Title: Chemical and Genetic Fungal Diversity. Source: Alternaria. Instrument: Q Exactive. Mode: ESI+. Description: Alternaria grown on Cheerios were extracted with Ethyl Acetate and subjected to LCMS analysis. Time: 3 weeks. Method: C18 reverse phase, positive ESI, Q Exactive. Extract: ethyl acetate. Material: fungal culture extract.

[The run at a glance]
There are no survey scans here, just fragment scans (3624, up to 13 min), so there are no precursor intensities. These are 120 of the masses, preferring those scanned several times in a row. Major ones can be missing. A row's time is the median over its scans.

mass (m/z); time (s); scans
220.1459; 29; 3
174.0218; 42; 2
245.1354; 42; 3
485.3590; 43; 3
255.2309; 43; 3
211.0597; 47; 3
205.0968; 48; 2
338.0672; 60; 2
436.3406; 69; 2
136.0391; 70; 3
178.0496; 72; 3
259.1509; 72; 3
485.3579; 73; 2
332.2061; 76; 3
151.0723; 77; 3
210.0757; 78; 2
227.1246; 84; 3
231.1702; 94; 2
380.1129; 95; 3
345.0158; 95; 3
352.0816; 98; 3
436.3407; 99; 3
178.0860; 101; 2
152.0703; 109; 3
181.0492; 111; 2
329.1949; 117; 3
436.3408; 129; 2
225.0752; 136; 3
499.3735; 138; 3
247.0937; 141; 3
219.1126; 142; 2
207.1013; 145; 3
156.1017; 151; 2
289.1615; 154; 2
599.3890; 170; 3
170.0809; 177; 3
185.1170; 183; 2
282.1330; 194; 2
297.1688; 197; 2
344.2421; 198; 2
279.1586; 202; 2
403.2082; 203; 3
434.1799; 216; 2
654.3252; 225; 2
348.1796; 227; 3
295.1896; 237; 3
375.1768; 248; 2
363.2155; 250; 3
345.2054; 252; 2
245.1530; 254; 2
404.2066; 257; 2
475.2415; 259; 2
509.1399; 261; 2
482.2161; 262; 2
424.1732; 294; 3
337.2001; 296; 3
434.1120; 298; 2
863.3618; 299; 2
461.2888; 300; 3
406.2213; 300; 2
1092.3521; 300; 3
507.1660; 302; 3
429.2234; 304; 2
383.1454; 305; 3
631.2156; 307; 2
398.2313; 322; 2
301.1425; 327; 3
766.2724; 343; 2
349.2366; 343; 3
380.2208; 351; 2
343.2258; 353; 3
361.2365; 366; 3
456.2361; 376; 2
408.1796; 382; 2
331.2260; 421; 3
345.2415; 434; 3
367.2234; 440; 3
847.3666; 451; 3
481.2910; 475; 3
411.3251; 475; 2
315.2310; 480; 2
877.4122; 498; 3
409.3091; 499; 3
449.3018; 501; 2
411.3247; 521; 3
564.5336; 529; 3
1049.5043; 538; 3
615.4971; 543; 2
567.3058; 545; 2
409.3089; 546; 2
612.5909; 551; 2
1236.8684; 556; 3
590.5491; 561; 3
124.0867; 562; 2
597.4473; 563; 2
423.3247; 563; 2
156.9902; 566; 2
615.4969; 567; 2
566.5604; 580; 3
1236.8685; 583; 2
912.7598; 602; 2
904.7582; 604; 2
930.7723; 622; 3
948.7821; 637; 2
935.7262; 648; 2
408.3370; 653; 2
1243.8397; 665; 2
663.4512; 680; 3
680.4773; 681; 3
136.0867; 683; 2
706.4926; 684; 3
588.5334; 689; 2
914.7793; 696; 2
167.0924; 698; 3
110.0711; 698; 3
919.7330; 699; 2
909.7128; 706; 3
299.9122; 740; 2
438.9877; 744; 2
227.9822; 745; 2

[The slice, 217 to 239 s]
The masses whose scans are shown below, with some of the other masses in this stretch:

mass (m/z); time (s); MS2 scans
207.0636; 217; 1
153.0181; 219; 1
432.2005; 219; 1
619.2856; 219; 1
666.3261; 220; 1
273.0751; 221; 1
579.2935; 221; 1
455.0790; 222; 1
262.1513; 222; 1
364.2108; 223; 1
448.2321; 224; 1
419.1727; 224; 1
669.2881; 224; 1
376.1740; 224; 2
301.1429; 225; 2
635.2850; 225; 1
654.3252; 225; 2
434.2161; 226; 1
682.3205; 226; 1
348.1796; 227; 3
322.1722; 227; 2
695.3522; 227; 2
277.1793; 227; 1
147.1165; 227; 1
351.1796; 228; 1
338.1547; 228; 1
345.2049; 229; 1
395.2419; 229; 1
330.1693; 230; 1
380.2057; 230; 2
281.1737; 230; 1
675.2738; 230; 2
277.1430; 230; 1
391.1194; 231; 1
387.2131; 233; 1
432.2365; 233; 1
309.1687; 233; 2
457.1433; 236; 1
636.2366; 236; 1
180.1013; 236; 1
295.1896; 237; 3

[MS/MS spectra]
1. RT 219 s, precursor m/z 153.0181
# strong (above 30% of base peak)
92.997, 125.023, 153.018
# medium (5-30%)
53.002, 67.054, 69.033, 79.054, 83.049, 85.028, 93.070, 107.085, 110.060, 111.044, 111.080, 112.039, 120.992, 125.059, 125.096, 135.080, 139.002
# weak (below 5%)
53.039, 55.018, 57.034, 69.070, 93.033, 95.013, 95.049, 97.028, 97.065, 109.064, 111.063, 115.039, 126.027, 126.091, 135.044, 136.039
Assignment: The ion is C7H5O4+.
Peak assignments: 153.018: C7H5O4+ precursor; 125.023: C6H5O3+ (CO lost); 97.028: C5H5O2+ (C2O2 lost); 95.013: C5H3O2+ (C2H2O2 lost); 69.033: C4H5O+ (C3O3 lost); 53.002: C3HO+

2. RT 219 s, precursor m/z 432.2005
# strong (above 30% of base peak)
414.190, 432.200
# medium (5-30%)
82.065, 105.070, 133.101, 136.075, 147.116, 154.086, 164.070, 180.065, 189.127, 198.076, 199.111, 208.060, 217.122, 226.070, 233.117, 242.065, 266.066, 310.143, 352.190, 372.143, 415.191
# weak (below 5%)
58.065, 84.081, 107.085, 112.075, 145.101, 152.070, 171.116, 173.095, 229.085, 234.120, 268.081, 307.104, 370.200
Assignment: The ion is C23H30NO7+.
Peak assignments: 432.200: C23H30NO7+ precursor; 414.190: C23H28NO6+ (H2O lost); 372.143: C20H22NO6+ (C3H8O lost); 370.200: C22H28NO4+ (CH2O3 lost); 352.190: C22H26NO3+ (CH4O4 lost); 310.143: C19H20NO3+; 268.081: C12H14NO6+; 266.066: C12H12NO6+; 242.065: C10H12NO6+; 233.117: C14H17O3+; 229.085: C14H13O3+; 226.070: C10H12NO5+; 217.122: C14H17O2+; 208.060: C10H10NO4+; 199.111: C14H15O+; 198.076: C9H12NO4+; 189.127: C13H17O+; 180.065: C9H10NO3+; 173.095: C12H13O+; 171.116: C13H15+; 164.070: C9H10NO2+; 154.086: C8H12NO2+; 152.070: C8H10NO2+; 147.116: C11H15+; 145.101: C11H13+; 136.075: C8H10NO+; 133.101: C10H13+; 112.075: C6H10NO+; 107.085: C8H11+; 105.070: C8H9+; 84.081: C5H10N+; 82.065: C5H8N+; 58.065: C3H8N+

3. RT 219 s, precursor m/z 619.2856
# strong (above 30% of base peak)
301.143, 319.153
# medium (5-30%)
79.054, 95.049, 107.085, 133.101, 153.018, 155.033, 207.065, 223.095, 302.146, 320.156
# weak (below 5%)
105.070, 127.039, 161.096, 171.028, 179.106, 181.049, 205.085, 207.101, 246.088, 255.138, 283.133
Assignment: Low-mass fragments fit 155.033 C7H7O4+, 133.101 C10H13+, 107.085 C8H11+, 95.049 C6H7O+, 79.054 C6H7+. Ranked ion formulas (unconfirmed): C31H43N2O11+ 0.09.

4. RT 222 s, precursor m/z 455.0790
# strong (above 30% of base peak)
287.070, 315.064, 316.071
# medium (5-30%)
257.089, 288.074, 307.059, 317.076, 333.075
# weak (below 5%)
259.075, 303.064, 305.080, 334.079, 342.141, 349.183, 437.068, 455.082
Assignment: Not annotated.

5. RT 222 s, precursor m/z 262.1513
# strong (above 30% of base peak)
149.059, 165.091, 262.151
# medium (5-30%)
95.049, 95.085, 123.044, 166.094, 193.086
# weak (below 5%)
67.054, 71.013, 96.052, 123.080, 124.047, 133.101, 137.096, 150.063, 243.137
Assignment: Tentative composition C16H21O3+. The selected precursor is its M+1 isotope peak.

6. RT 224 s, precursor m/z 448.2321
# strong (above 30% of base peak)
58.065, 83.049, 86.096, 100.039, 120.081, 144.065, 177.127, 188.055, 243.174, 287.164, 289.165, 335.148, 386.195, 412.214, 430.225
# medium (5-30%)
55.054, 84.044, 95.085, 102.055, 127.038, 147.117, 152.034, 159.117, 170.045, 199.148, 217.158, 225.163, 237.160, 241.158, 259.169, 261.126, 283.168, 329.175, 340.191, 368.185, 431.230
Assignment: Tentative composition C24H34NO7+.
Peak assignments: 386.195: C22H28NO5+ (C2H6O2 lost); 368.185: C22H26NO4+; 340.191: C21H26NO3+; 335.148: C18H23O6+; 329.175: C20H25O4+; 287.164: C18H23O3+; 283.168: C19H23O2+; 259.169: C17H23O2+; 243.174: C17H23O+; 241.158: C17H21O+; 225.163: C17H21+; 217.158: C15H21O+; 199.148: C15H19+; 188.055: C7H10NO5+; 177.127: C12H17O+; 170.045: C7H8NO4+; 159.117: C12H15+; 152.034: C7H6NO3+; 147.117: C11H15+; 144.065: C6H10NO3+; 127.038: C6H7O3+; 120.081: C8H10N+; 102.055: C4H8NO2+; 100.039: C4H6NO2+; 95.085: C7H11+; 86.096: C5H12N+; 84.044: C4H6NO+; 83.049: C5H7O+; 58.065: C3H8N+; 55.054: C4H7+

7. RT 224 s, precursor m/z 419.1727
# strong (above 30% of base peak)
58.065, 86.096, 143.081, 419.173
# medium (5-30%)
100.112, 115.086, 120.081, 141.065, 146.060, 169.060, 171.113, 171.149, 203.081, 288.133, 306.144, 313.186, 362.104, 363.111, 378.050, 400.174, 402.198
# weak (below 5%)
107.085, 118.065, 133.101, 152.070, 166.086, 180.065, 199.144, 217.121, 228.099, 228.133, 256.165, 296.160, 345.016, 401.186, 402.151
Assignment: Precursor loses C4H8 to 363.111. Low-mass fragments fit 171.149 C9H19N2O+, 171.113 C8H15N2O2+, 169.060 C7H9N2O3+, 152.070 C8H10NO2+, 143.081 C6H11N2O2+, 141.065 C6H9N2O2+, 133.101 C10H13+, 120.081 C8H10N+, 118.065 C8H8N+, 115.086 C5H11N2O+, 107.085 C8H11+, 100.112 C6H14N+, 86.096 C5H12N+, 58.065 C3H8N+.

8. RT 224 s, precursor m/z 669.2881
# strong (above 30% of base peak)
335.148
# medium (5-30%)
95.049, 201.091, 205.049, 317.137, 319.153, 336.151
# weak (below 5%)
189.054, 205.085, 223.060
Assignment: Tentative composition C36H45O12+.
Peak assignments: 335.148: C18H23O6+; 319.153: C18H23O5+; 317.137: C18H21O5+; 205.049: C11H9O4+; 201.091: C13H13O2+; 189.054: C11H9O3+; 95.049: C6H7O+

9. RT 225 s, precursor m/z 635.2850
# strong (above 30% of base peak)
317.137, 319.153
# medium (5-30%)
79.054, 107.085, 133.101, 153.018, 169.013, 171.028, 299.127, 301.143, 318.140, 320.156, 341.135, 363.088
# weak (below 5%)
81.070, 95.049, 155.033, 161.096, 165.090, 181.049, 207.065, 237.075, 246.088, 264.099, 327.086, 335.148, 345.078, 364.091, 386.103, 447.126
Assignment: Low-mass fragments fit 133.101 C10H13+, 107.085 C8H11+, 79.054 C6H7+. Ranked ion formulas (unconfirmed): C37H39N4O6+ 0.11.

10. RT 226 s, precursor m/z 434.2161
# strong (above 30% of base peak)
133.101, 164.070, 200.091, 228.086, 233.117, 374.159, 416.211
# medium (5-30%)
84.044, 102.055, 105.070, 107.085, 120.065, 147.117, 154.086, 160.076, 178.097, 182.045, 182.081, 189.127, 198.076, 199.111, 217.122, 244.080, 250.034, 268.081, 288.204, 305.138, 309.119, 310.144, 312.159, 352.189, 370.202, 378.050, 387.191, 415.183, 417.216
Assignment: Low-mass fragments fit 154.086 C8H12NO2+, 147.117 C11H15+, 133.101 C10H13+, 120.065 C4H10NO3+, 107.085 C8H11+, 105.070 C8H9+, 102.055 C4H8NO2+, 84.044 C4H6NO+.

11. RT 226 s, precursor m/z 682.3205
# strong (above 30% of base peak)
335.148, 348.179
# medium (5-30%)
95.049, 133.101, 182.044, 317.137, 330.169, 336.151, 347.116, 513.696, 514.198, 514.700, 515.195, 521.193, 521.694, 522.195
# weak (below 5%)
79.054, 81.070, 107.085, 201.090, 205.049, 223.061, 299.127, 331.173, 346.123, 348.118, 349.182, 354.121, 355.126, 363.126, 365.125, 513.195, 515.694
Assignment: Low-mass fragments fit 133.101 C10H13+, 95.049 C6H7O+.

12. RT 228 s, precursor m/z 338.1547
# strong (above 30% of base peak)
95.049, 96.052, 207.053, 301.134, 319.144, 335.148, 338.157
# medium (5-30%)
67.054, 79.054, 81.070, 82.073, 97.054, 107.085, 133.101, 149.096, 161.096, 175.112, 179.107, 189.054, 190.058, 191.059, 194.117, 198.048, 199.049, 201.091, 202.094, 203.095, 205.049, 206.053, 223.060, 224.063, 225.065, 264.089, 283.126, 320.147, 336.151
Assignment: Low-mass fragments fit 149.096 C10H13O+, 133.101 C10H13+, 107.085 C8H11+, 95.049 C6H7O+, 81.070 C6H9+, 79.054 C6H7+, 67.054 C5H7+.

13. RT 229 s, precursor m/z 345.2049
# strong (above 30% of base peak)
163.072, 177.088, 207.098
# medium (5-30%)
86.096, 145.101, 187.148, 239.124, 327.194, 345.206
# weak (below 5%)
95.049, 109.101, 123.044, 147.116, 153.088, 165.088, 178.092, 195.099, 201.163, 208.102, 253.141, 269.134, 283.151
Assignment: The ion is C21H29O4+. This scan alone may not settle the call. Much of the strong signal is not assigned to this ion.

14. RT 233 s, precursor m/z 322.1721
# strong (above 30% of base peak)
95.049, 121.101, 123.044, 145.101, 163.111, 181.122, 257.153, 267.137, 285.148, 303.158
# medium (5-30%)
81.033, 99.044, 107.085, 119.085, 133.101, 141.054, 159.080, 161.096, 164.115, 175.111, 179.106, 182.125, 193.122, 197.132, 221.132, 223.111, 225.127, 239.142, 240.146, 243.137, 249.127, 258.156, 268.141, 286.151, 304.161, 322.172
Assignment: C18H25O5+; most likely C18H24O5 as [M+H]+. No structure assigned. The selected precursor is its M+1 isotope peak.

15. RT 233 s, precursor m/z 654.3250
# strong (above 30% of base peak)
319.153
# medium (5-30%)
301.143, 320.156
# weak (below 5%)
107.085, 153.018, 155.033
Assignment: C36H48NO10+; most likely C18H22O5 as [2M+NH4]+. No structure assigned. This ion alone may not settle the call.
Peak assignments: 319.153: C18H23O5+; 301.143: C18H21O4+

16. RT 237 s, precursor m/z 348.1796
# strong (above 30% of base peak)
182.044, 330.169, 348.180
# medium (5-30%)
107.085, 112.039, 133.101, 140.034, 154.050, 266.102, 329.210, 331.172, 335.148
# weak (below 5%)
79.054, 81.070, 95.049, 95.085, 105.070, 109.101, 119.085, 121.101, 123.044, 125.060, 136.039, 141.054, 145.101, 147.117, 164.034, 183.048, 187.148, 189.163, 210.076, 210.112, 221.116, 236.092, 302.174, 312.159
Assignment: The ion is C19H26NO5+.
Peak assignments: 348.180: C19H26NO5+ precursor; 330.169: C19H24NO4+ (H2O lost); 312.159: C19H22NO3+ (2 H2O lost); 302.174: C18H24NO3+ (CH2O2 lost); 266.102: C13H16NO5+ (C6H10 lost); 236.092: C12H14NO4+; 221.116: C13H17O3+; 210.112: C11H16NO3+; 210.076: C10H12NO4+; 189.163: C14H21+; 182.044: C8H8NO4+; 164.034: C8H6NO3+; 154.050: C7H8NO3+; 147.117: C11H15+; 141.054: C7H9O3+; 140.034: C6H6NO3+; 133.101: C10H13+; 123.044: C7H7O2+; 121.101: C9H13+; 119.085: C9H11+; 112.039: C5H6NO2+; 109.101: C8H13+; 107.085: C8H11+; 105.070: C8H9+; 95.049: C6H7O+; 81.070: C6H9+; 79.054: C6H7+

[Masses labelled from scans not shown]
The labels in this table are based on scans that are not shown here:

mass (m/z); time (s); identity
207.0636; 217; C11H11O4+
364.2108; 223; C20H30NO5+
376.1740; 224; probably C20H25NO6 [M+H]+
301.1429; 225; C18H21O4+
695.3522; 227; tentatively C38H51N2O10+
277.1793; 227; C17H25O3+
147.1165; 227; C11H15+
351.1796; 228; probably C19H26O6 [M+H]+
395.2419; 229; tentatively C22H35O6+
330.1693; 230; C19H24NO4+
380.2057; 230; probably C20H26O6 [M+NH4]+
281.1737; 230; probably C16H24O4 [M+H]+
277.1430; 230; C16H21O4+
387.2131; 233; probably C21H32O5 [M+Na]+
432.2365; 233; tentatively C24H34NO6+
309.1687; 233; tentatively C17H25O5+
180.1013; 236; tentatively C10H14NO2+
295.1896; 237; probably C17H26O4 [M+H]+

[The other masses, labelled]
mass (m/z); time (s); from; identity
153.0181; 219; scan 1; C7H5O4+
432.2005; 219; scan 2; C23H30NO7+
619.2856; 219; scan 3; unlabelled
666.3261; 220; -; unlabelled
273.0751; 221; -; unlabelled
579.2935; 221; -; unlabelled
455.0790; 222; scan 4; unlabelled
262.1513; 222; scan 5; perhaps an isotope peak of C16H21O3+
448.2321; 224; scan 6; tentatively C24H34NO7+
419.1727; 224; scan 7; unlabelled
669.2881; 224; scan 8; tentatively C36H45O12+
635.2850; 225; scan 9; unlabelled
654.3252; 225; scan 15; probably C18H22O5 [2M+NH4]+
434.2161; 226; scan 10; unlabelled
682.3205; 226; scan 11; unlabelled
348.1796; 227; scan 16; C19H26NO5+
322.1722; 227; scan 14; perhaps an isotope peak of C18H25O5+
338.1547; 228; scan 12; unlabelled
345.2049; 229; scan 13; probably C21H29O4+ (the spectrum may be mixed)
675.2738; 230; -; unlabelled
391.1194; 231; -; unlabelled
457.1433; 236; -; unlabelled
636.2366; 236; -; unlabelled